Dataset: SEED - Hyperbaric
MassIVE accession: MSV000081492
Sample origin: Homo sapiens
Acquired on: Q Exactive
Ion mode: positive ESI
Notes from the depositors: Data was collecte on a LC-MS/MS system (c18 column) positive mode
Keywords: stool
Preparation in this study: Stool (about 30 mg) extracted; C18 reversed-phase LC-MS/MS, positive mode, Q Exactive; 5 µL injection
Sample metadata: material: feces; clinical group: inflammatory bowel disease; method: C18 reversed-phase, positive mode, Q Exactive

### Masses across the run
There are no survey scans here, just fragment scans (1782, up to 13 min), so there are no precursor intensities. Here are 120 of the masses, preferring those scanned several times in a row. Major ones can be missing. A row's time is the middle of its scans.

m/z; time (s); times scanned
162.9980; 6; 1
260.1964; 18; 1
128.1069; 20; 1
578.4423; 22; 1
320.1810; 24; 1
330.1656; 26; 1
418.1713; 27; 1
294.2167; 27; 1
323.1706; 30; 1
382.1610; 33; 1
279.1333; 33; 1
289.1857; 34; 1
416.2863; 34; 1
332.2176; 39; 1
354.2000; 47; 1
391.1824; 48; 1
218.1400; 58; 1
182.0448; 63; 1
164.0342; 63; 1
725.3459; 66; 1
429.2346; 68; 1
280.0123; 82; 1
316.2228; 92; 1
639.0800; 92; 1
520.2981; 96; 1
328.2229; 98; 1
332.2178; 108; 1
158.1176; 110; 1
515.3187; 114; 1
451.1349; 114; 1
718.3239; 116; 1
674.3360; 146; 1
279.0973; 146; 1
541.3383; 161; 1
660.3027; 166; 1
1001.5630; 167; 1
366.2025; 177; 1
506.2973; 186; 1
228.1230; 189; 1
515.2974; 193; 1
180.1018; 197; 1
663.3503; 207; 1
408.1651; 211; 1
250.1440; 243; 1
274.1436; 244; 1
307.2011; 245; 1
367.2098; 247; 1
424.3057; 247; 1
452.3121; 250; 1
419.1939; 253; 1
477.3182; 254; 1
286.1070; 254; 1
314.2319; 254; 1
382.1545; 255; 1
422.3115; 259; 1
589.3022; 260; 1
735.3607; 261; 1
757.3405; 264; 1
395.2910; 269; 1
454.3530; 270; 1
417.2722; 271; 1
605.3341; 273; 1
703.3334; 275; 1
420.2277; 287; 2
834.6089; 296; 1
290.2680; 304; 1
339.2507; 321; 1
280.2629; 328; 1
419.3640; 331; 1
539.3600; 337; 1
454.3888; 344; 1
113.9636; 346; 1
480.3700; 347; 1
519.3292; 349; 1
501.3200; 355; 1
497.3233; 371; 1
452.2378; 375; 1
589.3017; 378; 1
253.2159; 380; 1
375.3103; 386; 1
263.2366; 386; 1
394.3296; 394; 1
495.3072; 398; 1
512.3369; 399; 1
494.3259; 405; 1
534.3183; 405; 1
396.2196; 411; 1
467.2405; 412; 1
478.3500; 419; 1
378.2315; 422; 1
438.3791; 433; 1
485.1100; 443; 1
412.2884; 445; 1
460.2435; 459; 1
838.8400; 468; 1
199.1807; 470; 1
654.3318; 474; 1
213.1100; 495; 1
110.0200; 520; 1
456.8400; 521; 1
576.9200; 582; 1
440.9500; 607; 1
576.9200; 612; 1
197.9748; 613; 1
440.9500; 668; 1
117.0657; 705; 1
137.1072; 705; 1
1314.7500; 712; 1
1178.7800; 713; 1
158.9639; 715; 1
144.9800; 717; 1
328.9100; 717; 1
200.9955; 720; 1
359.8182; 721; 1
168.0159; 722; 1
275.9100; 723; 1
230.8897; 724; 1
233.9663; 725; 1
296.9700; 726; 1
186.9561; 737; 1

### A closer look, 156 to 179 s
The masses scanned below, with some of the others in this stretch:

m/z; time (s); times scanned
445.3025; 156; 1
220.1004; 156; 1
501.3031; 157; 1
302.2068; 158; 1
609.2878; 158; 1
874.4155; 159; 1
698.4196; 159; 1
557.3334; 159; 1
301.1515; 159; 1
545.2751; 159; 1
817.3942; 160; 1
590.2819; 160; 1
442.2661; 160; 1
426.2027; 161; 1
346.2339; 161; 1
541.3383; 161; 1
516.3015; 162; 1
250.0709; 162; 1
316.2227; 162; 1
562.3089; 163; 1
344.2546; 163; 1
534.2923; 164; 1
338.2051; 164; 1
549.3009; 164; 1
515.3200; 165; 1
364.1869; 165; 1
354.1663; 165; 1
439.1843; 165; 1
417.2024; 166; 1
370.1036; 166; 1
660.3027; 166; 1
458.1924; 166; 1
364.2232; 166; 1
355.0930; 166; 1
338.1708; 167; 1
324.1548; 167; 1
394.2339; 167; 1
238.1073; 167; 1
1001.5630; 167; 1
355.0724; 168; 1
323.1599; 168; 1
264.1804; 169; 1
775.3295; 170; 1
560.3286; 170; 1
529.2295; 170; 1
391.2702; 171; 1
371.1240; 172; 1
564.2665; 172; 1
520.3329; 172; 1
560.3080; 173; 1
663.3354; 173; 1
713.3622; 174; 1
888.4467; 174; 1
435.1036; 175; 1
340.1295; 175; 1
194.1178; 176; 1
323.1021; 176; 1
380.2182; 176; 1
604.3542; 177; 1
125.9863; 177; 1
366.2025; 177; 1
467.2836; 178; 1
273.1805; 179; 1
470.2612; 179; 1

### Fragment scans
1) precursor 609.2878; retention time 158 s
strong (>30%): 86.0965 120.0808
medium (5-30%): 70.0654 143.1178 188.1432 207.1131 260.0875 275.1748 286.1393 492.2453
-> Fragments with one fitting formula: 120.0808 C8H10N+, 86.0965 C5H12N+, 70.0654 C4H8N+.

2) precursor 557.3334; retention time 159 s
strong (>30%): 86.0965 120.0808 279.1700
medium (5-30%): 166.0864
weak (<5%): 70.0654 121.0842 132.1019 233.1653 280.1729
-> Tentative composition C30H45N4O6+. Confidence 0.86.
Assigned peaks:
- 279.1700: C15H23N2O3+
- 166.0864: C9H12NO2+
- 132.1019: C6H14NO2+
- 120.0808: C8H10N+
- 86.0965: C5H12N+

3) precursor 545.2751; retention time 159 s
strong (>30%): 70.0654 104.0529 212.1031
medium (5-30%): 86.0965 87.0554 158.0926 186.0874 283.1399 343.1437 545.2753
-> Tentative composition C23H41N6O7S+. Confidence 0.56.
Assigned peaks:
- 545.2753: C23H41N6O7S+ precursor
- 343.1437: C14H23N4O4S+
- 283.1399: C12H19N4O4+
- 212.1031: C9H14N3O3+
- 186.0874: C7H12N3O3+
- 158.0926: C6H12N3O2+
- 104.0529: C4H10NS+
- 87.0554: C3H7N2O+
- 86.0965: C5H12N+
- 70.0654: C4H8N+

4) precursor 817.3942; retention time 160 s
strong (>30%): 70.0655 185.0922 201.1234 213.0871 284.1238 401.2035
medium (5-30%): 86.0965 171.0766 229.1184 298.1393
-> Tentative composition C34H57N8O15+. Confidence 0.50.
Assigned peaks:
- 298.1393: C13H20N3O5+
- 284.1238: C12H18N3O5+
- 229.1184: C10H17N2O4+
- 213.0871: C9H13N2O4+
- 201.1234: C9H17N2O3+
- 185.0922: C8H13N2O3+
- 171.0766: C7H11N2O3+
- 86.0965: C5H12N+
- 70.0655: C4H8N+

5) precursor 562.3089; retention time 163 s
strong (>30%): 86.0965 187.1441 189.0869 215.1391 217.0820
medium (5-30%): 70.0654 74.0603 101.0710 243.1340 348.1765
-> Tentative composition C24H44N5O10+. This ion alone may not settle the call. Confidence 0.54.
Assigned peaks:
- 348.1765: C14H26N3O7+
- 243.1340: C11H19N2O4+
- 217.0820: C8H13N2O5+
- 215.1391: C10H19N2O3+
- 189.0869: C7H13N2O4+
- 187.1441: C9H19N2O2+
- 101.0710: C4H9N2O+
- 86.0965: C5H12N+
- 74.0603: C3H8NO+
- 70.0654: C4H8N+

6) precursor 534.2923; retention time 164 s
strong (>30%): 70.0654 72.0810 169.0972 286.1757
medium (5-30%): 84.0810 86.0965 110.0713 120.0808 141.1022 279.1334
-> Formula candidates: C26H40N5O7+, score 0.11. Fragments with one fitting formula: 120.0808 C8H10N+, 110.0713 C5H8N3+, 86.0965 C5H12N+, 84.0810 C5H10N+, 72.0810 C4H10N+, 70.0654 C4H8N+.

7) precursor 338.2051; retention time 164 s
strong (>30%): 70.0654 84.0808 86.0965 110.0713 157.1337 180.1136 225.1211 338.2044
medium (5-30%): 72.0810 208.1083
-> Likely formula C15H29N3O4 ([M+Na]+, ion C15H29N3NaO4+). This ion alone may not settle the call. Confidence 0.87.
Assigned peaks:
- 338.2044: C15H29N3NaO4+ precursor
- 225.1211: C9H18N2NaO3+
- 180.1136: C9H14N3O+
- 157.1337: C8H17N2O+
- 110.0713: C5H8N3+
- 86.0965: C5H12N+
- 84.0808: C5H10N+
- 72.0810: C4H10N+
- 70.0654: C4H8N+

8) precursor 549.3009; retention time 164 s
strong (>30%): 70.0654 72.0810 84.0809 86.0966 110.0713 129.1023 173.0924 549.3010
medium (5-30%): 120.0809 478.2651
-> Tentative composition C24H42N6NaO7+. This ion alone may not settle the call. Confidence 0.71.
Assigned peaks:
- 549.3010: C24H42N6NaO7+ precursor
- 173.0924: C7H13N2O3+
- 129.1023: C6H13N2O+
- 120.0809: C8H10N+
- 110.0713: C5H8N3+
- 86.0966: C5H12N+
- 84.0809: C5H10N+
- 72.0810: C4H10N+
- 70.0654: C4H8N+

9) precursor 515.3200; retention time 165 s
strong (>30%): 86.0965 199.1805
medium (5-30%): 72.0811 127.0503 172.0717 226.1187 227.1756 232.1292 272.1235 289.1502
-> Formula candidates: C23H43N6O7+, score 0.20; C26H44N4NaO5+, score 0.09; C28H43N4O5+, score 0.09. Fragments with one fitting formula: 127.0503 C5H7N2O2+, 86.0965 C5H12N+, 72.0811 C4H10N+.

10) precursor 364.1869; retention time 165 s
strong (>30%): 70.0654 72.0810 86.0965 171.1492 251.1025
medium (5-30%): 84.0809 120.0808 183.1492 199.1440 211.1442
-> Tentative composition C18H26N3O5+. The call may need more than this one scan. Confidence 0.58.
Assigned peaks:
- 251.1025: C12H15N2O4+
- 211.1442: C11H19N2O2+
- 199.1440: C10H19N2O2+
- 183.1492: C10H19N2O+
- 171.1492: C9H19N2O+
- 120.0808: C8H10N+
- 86.0965: C5H12N+
- 84.0809: C5H10N+
- 72.0810: C4H10N+
- 70.0654: C4H8N+
Ranked candidates for C18H25N3O5 [M+H]+:
- Libenzapril, NCCCCC(NC1CCc2ccccc2N(CC(=O)O)C1=O)C(=O)O 10%
- none of these 90%

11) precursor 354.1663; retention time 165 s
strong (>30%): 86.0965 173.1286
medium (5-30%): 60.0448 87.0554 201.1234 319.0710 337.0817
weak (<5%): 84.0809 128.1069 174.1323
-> Formula candidates: C16H24N3O6+, score 0.30. Fragments with one fitting formula: 173.1286 C8H17N2O2+, 87.0554 C3H7N2O+, 86.0965 C5H12N+, 60.0448 C2H6NO+.

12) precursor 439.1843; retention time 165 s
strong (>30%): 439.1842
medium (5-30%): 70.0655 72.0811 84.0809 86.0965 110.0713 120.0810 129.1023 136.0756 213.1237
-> Likely formula C22H28N2O6 ([M+Na]+, ion C22H28N2NaO6+). This ion alone may not settle the call. Confidence 0.85.
Assigned peaks:
- 439.1842: C22H28N2NaO6+ precursor
- 213.1237: C10H17N2O3+
- 136.0756: C8H10NO+
- 129.1023: C6H13N2O+
- 120.0810: C8H10N+
- 86.0965: C5H12N+
- 84.0809: C5H10N+
- 72.0811: C4H10N+
- 70.0655: C4H8N+

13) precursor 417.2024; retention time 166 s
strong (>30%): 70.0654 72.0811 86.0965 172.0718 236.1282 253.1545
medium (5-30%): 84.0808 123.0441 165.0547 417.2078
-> Appears at about the same time as scan 12, and the two masses fit one molecule, C22H28N2O6, as [M+Na]+ there and [M+H]+ here. The ion is then C22H29N2O6+.
Assigned peaks:
- 253.1545: C13H21N2O3+
- 236.1282: C13H18NO3+
- 165.0547: C9H9O3+
- 123.0441: C7H7O2+
- 86.0965: C5H12N+
- 84.0808: C5H10N+
- 72.0811: C4H10N+
- 70.0654: C4H8N+
Ranked candidates for C22H28N2O6 [M+H]+:
- O=C(CCc1ccc(O)c(O)c1)NCCCCNC(=O)CCc1ccc(O)c(O)c1 (in silico) 15%
- O=C(CCc1ccc(O)cc1O)NCCCCNC(=O)CCc1ccc(O)cc1O 5%
- none of these 80%

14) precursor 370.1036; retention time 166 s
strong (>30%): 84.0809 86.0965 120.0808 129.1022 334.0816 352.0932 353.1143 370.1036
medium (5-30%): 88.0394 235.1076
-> Precursor loses H2O to 352.0932, 2 H2O to 334.0816. Fragments with one fitting formula: 120.0808 C8H10N+, 88.0394 C3H6NO2+, 86.0965 C5H12N+, 84.0809 C5H10N+.

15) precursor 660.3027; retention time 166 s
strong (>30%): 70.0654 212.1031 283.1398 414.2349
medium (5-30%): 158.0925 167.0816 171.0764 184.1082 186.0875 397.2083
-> Fragments with one fitting formula: 171.0764 C7H11N2O3+, 167.0816 C8H11N2O2+, 70.0654 C4H8N+.

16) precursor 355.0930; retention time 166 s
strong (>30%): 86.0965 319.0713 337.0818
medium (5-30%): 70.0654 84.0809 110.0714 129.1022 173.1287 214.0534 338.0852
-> Precursor loses H2O to 337.0818, 2 H2O to 319.0713. Fragments with one fitting formula: 173.1287 C8H17N2O2+, 129.1022 C6H13N2O+, 86.0965 C5H12N+, 84.0809 C5H10N+, 70.0654 C4H8N+.

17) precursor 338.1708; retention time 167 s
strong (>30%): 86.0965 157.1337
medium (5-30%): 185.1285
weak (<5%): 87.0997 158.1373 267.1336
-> Tentative composition C16H24N3O5+. Confidence 0.71.
Assigned peaks:
- 185.1285: C9H17N2O2+
- 157.1337: C8H17N2O+
- 86.0965: C5H12N+

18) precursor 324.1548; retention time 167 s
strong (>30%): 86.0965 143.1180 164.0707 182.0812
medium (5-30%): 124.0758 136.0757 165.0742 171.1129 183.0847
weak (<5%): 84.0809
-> Tentative composition C15H22N3O5+. Confidence 0.76.
Assigned peaks:
- 182.0812: C9H12NO3+
- 171.1129: C8H15N2O2+
- 164.0707: C9H10NO2+
- 143.1180: C7H15N2O+
- 136.0757: C8H10NO+
- 124.0758: C7H10NO+
- 86.0965: C5H12N+
- 84.0809: C5H10N+

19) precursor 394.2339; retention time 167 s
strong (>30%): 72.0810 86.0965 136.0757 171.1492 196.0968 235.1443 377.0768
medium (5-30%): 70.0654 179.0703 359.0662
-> [M+H]+ of C20H31N3O5; a weak lead is Tyr-Val-Ile, CCC(C)C(NC(=O)C(NC(=O)C(N)Cc1ccc(O)cc1)C(C)C)C(=O)O or something close to it. Confidence 0.51.
Assigned peaks:
- 235.1443: C13H19N2O2+
- 196.0968: C10H14NO3+
- 179.0703: C10H11O3+
- 171.1492: C9H19N2O+
- 136.0757: C8H10NO+
- 86.0965: C5H12N+
- 72.0810: C4H10N+
- 70.0654: C4H8N+
Ranked candidates for C20H31N3O5 [M+H]+:
- Tyr-Val-Ile, CCC(C)C(NC(=O)C(NC(=O)C(N)Cc1ccc(O)cc1)C(C)C)C(=O)O 19%
- Tyr-Val-Leu, CC(C)CC(NC(=O)C(NC(=O)C(N)Cc1ccc(O)cc1)C(C)C)C(=O)O 4%
- none of these 77%

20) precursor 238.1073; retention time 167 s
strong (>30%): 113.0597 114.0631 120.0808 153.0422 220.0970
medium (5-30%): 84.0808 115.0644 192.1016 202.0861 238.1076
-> Composition C12H16NO4+; not identified further. Confidence 0.97.
Assigned peaks:
- 238.1076: C12H16NO4+ precursor
- 220.0970: C12H14NO3+
- 202.0861: C12H12NO2+
- 192.1016: C11H14NO2+
- 153.0422: C7H7NO3+•
- 120.0808: C8H10N+
- 113.0597: C6H9O2+
- 84.0808: C5H10N+

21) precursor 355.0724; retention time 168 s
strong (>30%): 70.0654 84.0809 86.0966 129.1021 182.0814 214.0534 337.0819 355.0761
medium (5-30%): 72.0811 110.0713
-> Precursor loses C2H8NO4P to 214.0534. Fragments with one fitting formula: 110.0713 C5H8N3+, 86.0966 C5H12N+, 84.0809 C5H10N+, 72.0811 C4H10N+, 70.0654 C4H8N+.

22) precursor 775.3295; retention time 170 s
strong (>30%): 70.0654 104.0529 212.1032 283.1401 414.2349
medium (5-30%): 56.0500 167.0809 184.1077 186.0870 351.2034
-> Fragments with one fitting formula: 70.0654 C4H8N+, 56.0500 C3H6N+.

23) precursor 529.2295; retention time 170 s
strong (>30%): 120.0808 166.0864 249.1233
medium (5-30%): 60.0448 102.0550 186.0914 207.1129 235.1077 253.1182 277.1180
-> Likely formula C26H32N4O8 ([M+H]+, ion C26H33N4O8+). Confidence 0.99. Class: Polypeptides.
Assigned peaks:
- 277.1180: C14H17N2O4+
- 253.1182: C12H17N2O4+
- 249.1233: C13H17N2O3+
- 235.1077: C12H15N2O3+
- 207.1129: C11H15N2O2+
- 186.0914: C12H12NO+
- 166.0864: C9H12NO2+
- 120.0808: C8H10N+
- 102.0550: C4H8NO2+
- 60.0448: C2H6NO+
Ranked candidates for C26H32N4O8 [M+H]+:
- NC(Cc1ccccc1)C(=O)NC(CCC(=O)O)C(=O)NC(CO)C(=O)NC(Cc1ccccc1)C(=O)O (in silico) 22%
- none of these 78%

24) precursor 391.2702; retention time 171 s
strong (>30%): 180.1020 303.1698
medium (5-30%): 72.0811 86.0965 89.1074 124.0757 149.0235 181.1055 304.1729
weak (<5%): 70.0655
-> Formula candidates: C21H35N4O3+, score 0.44. Fragments with one fitting formula: 124.0757 C7H10NO+, 89.1074 C4H13N2+, 86.0965 C5H12N+, 72.0811 C4H10N+.

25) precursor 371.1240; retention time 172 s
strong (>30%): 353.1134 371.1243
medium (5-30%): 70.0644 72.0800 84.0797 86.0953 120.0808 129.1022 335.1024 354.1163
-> Precursor loses H2O to 353.1134, 2 H2O to 335.1024. Fragments with one fitting formula: 129.1022 C6H13N2O+, 120.0808 C8H10N+, 72.0800 C4H10N+, 70.0644 C4H8N+.

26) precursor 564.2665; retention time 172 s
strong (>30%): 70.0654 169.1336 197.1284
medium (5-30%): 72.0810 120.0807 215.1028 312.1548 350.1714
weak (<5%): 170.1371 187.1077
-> Likely formula C26H37N5O9 ([M+H]+, ion C26H38N5O9+). Confidence 0.96. Class: Polypeptides.
Assigned peaks:
- 350.1714: C17H24N3O5+
- 312.1548: C14H22N3O5+
- 215.1028: C9H15N2O4+
- 197.1284: C10H17N2O2+
- 187.1077: C8H15N2O3+
- 169.1336: C9H17N2O+
- 120.0807: C8H10N+
- 72.0810: C4H10N+
- 70.0654: C4H8N+

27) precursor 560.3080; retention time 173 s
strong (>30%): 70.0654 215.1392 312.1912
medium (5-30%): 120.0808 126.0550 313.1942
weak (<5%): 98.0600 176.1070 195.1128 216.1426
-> Likely formula C28H41N5O7 ([M+H]+, ion C28H42N5O7+). Confidence 0.96. Class: Polypeptides.
Assigned peaks:
- 312.1912: C15H26N3O4+
- 215.1392: C10H19N2O3+
- 195.1128: C10H15N2O2+
- 126.0550: C6H8NO2+
- 120.0808: C8H10N+
- 70.0654: C4H8N+
Ranked candidates for C28H41N5O7 [M+H]+:
- CC(C)C(NC(=O)C1CCCN1C(=O)C1CCCN1C(=O)C(NC(=O)C(N)Cc1ccccc1)C(C)O)C(=O)O (in silico) 22%
- none of these 78%

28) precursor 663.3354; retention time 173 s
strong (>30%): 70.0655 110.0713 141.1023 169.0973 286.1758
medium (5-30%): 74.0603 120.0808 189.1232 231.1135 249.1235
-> Likely formula C31H46N6O10 ([M+H]+, ion C31H47N6O10+). Confidence 0.97. Class: Polypeptides.
Assigned peaks:
- 286.1758: C13H24N3O4+
- 249.1235: C13H17N2O3+
- 231.1135: C13H15N2O2+
- 189.1232: C8H17N2O3+
- 169.0973: C8H13N2O2+
- 141.1023: C7H13N2O+
- 120.0808: C8H10N+
- 110.0713: C5H8N3+
- 74.0603: C3H8NO+
- 70.0655: C4H8N+
Ranked candidates for C31H46N6O10 [M+H]+:
- CC(NC(=O)C1CCCN1C(=O)C(NC(=O)C(Cc1ccccc1)NC(=O)C(N)CCC(=O)O)C(C)O)C(=O)NC(C(=O)O)C(C)C (in silico) 18%
- none of these 82%

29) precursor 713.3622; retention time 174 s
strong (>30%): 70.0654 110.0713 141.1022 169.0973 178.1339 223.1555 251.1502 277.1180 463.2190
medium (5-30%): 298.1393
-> Likely formula C34H48N8O9 ([M+H]+, ion C34H49N8O9+). Confidence 0.89. Class: Polypeptides.
Assigned peaks:
- 298.1393: C13H20N3O5+
- 277.1180: C14H17N2O4+
- 223.1555: C11H19N4O+
- 178.1339: C10H16N3+
- 169.0973: C8H13N2O2+
- 141.1022: C7H13N2O+
- 110.0713: C5H8N3+
- 70.0654: C4H8N+
Ranked candidates for C34H48N8O9 [M+H]+:
- CCC(C)C(NC(=O)C(N)Cc1cnc[nH]1)C(=O)N1CCCC1C(=O)NC(C)C(=O)NC(CCC(=O)O)C(=O)NC(Cc1ccccc1)C(=O)O (in silico) 11%
- CC(C)CC(NC(=O)C(N)Cc1cnc[nH]1)C(=O)N1CCCC1C(=O)NC(C)C(=O)NC(CCC(=O)O)C(=O)NC(Cc1ccccc1)C(=O)O (in silico) 3%
- none of these 86%

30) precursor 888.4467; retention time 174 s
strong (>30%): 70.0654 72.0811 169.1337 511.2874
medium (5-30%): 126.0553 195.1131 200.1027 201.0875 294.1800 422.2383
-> Fragments with one fitting formula: 169.1337 C9H17N2O+, 126.0553 C6H8NO2+, 72.0811 C4H10N+, 70.0654 C4H8N+.

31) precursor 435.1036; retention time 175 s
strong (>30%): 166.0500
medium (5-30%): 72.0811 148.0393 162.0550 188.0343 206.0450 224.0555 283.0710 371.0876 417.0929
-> Likely formula C19H18N2O10 ([M+H]+, ion C19H19N2O10+). Confidence 0.72.
Assigned peaks:
- 417.0929: C19H17N2O9+
- 371.0876: C18H15N2O7+
- 283.0710: C15H11N2O4+
- 224.0555: C10H10NO5+
- 206.0450: C10H8NO4+
- 188.0343: C10H6NO3+
- 166.0500: C8H8NO3+
- 162.0550: C9H8NO2+
- 148.0393: C8H6NO2+
- 72.0811: C4H10N+

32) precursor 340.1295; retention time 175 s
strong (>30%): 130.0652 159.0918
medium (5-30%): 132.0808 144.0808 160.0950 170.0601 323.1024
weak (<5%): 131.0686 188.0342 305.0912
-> Likely formula C18H17N3O4 ([M+H]+, ion C18H18N3O4+). Confidence 1.00. Class: Carboxylic acids and derivatives.
Assigned peaks:
- 323.1024: C18H15N2O4+
- 305.0912: C18H13N2O3+
- 170.0601: C11H8NO+
- 159.0918: C10H11N2+
- 144.0808: C10H10N+
- 132.0808: C9H10N+
- 130.0652: C9H8N+
Ranked candidates for C18H17N3O4 [M+H]+:
- NC(Cc1c[nH]c2ccccc12)C(=O)Nc1ccc(O)c(C(=O)O)c1 (in silico) 22%
- none of these 78%

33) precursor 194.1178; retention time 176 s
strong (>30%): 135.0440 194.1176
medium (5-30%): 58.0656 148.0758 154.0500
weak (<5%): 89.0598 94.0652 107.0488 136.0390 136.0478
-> Tentatively (4-carboxyphenyl)methyl-trimethylazanium, C[N+](C)(C)Cc1ccc(C(=O)O)cc1 (C11H16NO2, [M]+). Confidence 0.54.
Assigned peaks:
- 194.1176: C11H16NO2+ precursor
- 148.0758: C9H10NO+
- 135.0440: C8H7O2+
- 107.0488: C7H7O+
- 94.0652: C6H8N+
- 58.0656: C3H8N+
Ranked candidates for C11H16NO2 [M]+:
- (4-carboxyphenyl)methyl-trimethylazanium, C[N+](C)(C)Cc1ccc(C(=O)O)cc1 54%
- (3-carboxyphenyl)methyl-trimethylazanium, C[N+](C)(C)Cc1cccc(C(=O)O)c1 6%
- none of these 40%

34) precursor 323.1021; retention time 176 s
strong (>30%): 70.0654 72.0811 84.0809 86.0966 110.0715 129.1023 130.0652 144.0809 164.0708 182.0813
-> Elutes with scan 32, and the two masses fit one molecule, C18H17N3O4, as [M+H]+ there and [M+H-NH3]+ here. Without that clue: Formula candidates: C18H15N2O4+, score 0.84; C10H19N4O6S+, score 0.09. If right, neutral C18H14N2O4, [M+H]+. If C18H15N2O4+: assigned ions: 164.0708 C9H10NO2+, 144.0809 C10H10N+, 130.0652 C9H8N+, 70.0654 C4H8N+.

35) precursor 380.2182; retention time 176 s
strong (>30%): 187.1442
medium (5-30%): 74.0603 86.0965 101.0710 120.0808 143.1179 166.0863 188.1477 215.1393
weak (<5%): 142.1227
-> Likely formula C19H29N3O5 ([M+H]+, ion C19H30N3O5+). Confidence 1.00. Class: Polypeptides.
Assigned peaks:
- 215.1393: C10H19N2O3+
- 187.1442: C9H19N2O2+
- 166.0863: C9H12NO2+
- 143.1179: C7H15N2O+
- 120.0808: C8H10N+
- 101.0710: C4H9N2O+
- 86.0965: C5H12N+
- 74.0603: C3H8NO+
Ranked candidates for C19H29N3O5 [M+H]+:
- Thr-Ile-Phe, CCC(C)C(NC(=O)C(N)C(C)O)C(=O)NC(Cc1ccccc1)C(=O)O 44%
- Thr-Leu-Phe, CC(C)CC(NC(=O)C(N)C(C)O)C(=O)NC(Cc1ccccc1)C(=O)O 7%
- none of these 49%

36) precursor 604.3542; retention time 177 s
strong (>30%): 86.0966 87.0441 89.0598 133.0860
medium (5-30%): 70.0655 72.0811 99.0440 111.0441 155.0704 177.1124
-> Composition C26H54NO14+; not identified further. Confidence 0.97.
Assigned peaks:
- 177.1124: C8H17O4+
- 155.0704: C8H11O3+
- 133.0860: C6H13O3+
- 111.0441: C6H7O2+
- 99.0440: C5H7O2+
- 89.0598: C4H9O2+
- 87.0441: C4H7O2+

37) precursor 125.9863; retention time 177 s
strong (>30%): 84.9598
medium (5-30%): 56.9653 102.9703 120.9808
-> Reads as calcium adduct ion (CaC3H4NO2+). Confidence 0.65.

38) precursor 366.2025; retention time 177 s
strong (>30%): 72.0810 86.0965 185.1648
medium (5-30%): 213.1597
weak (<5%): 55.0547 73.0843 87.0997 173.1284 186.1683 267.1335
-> Tentative composition C18H28N3O5+. Confidence 0.56.
Assigned peaks:
- 267.1335: C13H19N2O4+
- 213.1597: C11H21N2O2+
- 185.1648: C10H21N2O+
- 86.0965: C5H12N+
- 72.0810: C4H10N+

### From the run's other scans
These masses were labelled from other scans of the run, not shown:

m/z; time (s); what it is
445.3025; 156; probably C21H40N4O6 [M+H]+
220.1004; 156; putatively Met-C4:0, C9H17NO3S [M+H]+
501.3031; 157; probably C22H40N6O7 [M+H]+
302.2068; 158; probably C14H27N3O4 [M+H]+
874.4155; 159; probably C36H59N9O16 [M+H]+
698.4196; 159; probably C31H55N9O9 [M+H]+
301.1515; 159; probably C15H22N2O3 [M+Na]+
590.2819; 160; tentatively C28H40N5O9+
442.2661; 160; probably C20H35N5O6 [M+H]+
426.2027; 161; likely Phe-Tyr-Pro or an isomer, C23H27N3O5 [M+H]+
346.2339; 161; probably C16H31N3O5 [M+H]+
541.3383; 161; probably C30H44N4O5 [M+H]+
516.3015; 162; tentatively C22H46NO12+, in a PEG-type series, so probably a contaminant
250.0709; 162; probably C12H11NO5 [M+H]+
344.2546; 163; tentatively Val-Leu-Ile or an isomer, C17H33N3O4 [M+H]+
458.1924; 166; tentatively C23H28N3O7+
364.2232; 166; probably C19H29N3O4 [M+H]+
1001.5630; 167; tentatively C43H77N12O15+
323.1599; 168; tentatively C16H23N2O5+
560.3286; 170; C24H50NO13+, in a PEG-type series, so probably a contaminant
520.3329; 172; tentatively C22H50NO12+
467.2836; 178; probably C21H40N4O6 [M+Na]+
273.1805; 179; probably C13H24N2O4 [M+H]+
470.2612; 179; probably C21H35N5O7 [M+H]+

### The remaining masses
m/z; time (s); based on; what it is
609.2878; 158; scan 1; unassigned
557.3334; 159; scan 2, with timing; probably [2M+H]+ of the molecule that gives 301.1515 (C15H22N2O3)
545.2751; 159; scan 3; tentatively C23H41N6O7S+
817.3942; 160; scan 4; tentatively C34H57N8O15+
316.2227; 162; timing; probably [M+H]+ of the molecule that gives 338.2051 (C15H29N3O4)
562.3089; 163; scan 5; tentatively C24H44N5O10+
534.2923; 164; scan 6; unassigned
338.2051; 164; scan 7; probably C15H29N3O4 [M+Na]+
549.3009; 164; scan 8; tentatively C24H42N6NaO7+
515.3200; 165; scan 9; unassigned
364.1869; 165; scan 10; tentatively C18H26N3O5+
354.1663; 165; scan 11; unassigned
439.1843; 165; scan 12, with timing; probably [M+Na]+ of the molecule that gives 417.2024 (C22H28N2O6)
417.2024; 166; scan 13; probably C22H28N2O6 [M+H]+
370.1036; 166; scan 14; unassigned
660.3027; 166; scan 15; unassigned
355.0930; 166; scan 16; unassigned
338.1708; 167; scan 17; tentatively C16H24N3O5+
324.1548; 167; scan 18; tentatively C15H22N3O5+
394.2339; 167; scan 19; tentatively Tyr-Val-Ile or an isomer, C20H31N3O5 [M+H]+
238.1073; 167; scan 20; C12H16NO4+
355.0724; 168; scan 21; unassigned
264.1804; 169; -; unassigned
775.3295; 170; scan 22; unassigned
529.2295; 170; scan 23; probably C26H32N4O8 [M+H]+
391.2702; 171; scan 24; unassigned
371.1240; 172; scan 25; unassigned
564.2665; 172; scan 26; probably C26H37N5O9 [M+H]+
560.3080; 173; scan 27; probably C28H41N5O7 [M+H]+
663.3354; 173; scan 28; probably C31H46N6O10 [M+H]+
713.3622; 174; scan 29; probably C34H48N8O9 [M+H]+
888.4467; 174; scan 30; unassigned
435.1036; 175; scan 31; probably C19H18N2O10 [M+H]+
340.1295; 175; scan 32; probably C18H17N3O4 [M+H]+
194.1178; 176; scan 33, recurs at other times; tentatively (4-carboxyphenyl)methyl-trimethylazanium, C11H16NO2 [M]+, usually a lab contaminant (perhaps background, or a peak's tail)
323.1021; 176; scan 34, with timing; probably [M+H-NH3]+ of the molecule that gives 340.1295 (C18H17N3O4)
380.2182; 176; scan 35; probably C19H29N3O5 [M+H]+
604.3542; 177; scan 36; C26H54NO14+, in a PEG-type series, so probably a contaminant
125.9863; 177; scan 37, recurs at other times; probably a calcium adduct ion (perhaps background, or a peak's tail)
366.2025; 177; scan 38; tentatively C18H28N3O5+

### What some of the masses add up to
- At 159 s, 2 masses probably come from one molecule, C15H22N2O3: 301.1515 [M+Na]+ and 557.3334 [2M+H]+.
- At 164 s, 2 masses probably come from one molecule, C15H29N3O4: 338.2051 [M+Na]+ and 316.2227 [M+H]+.
- At 166 s, 2 masses probably come from one molecule, C22H28N2O6: 417.2024 [M+H]+ and 439.1843 [M+Na]+.
- At 175 s, 2 masses probably come from one molecule, C18H17N3O4: 340.1295 [M+H]+ and 323.1021 [M+H-NH3]+.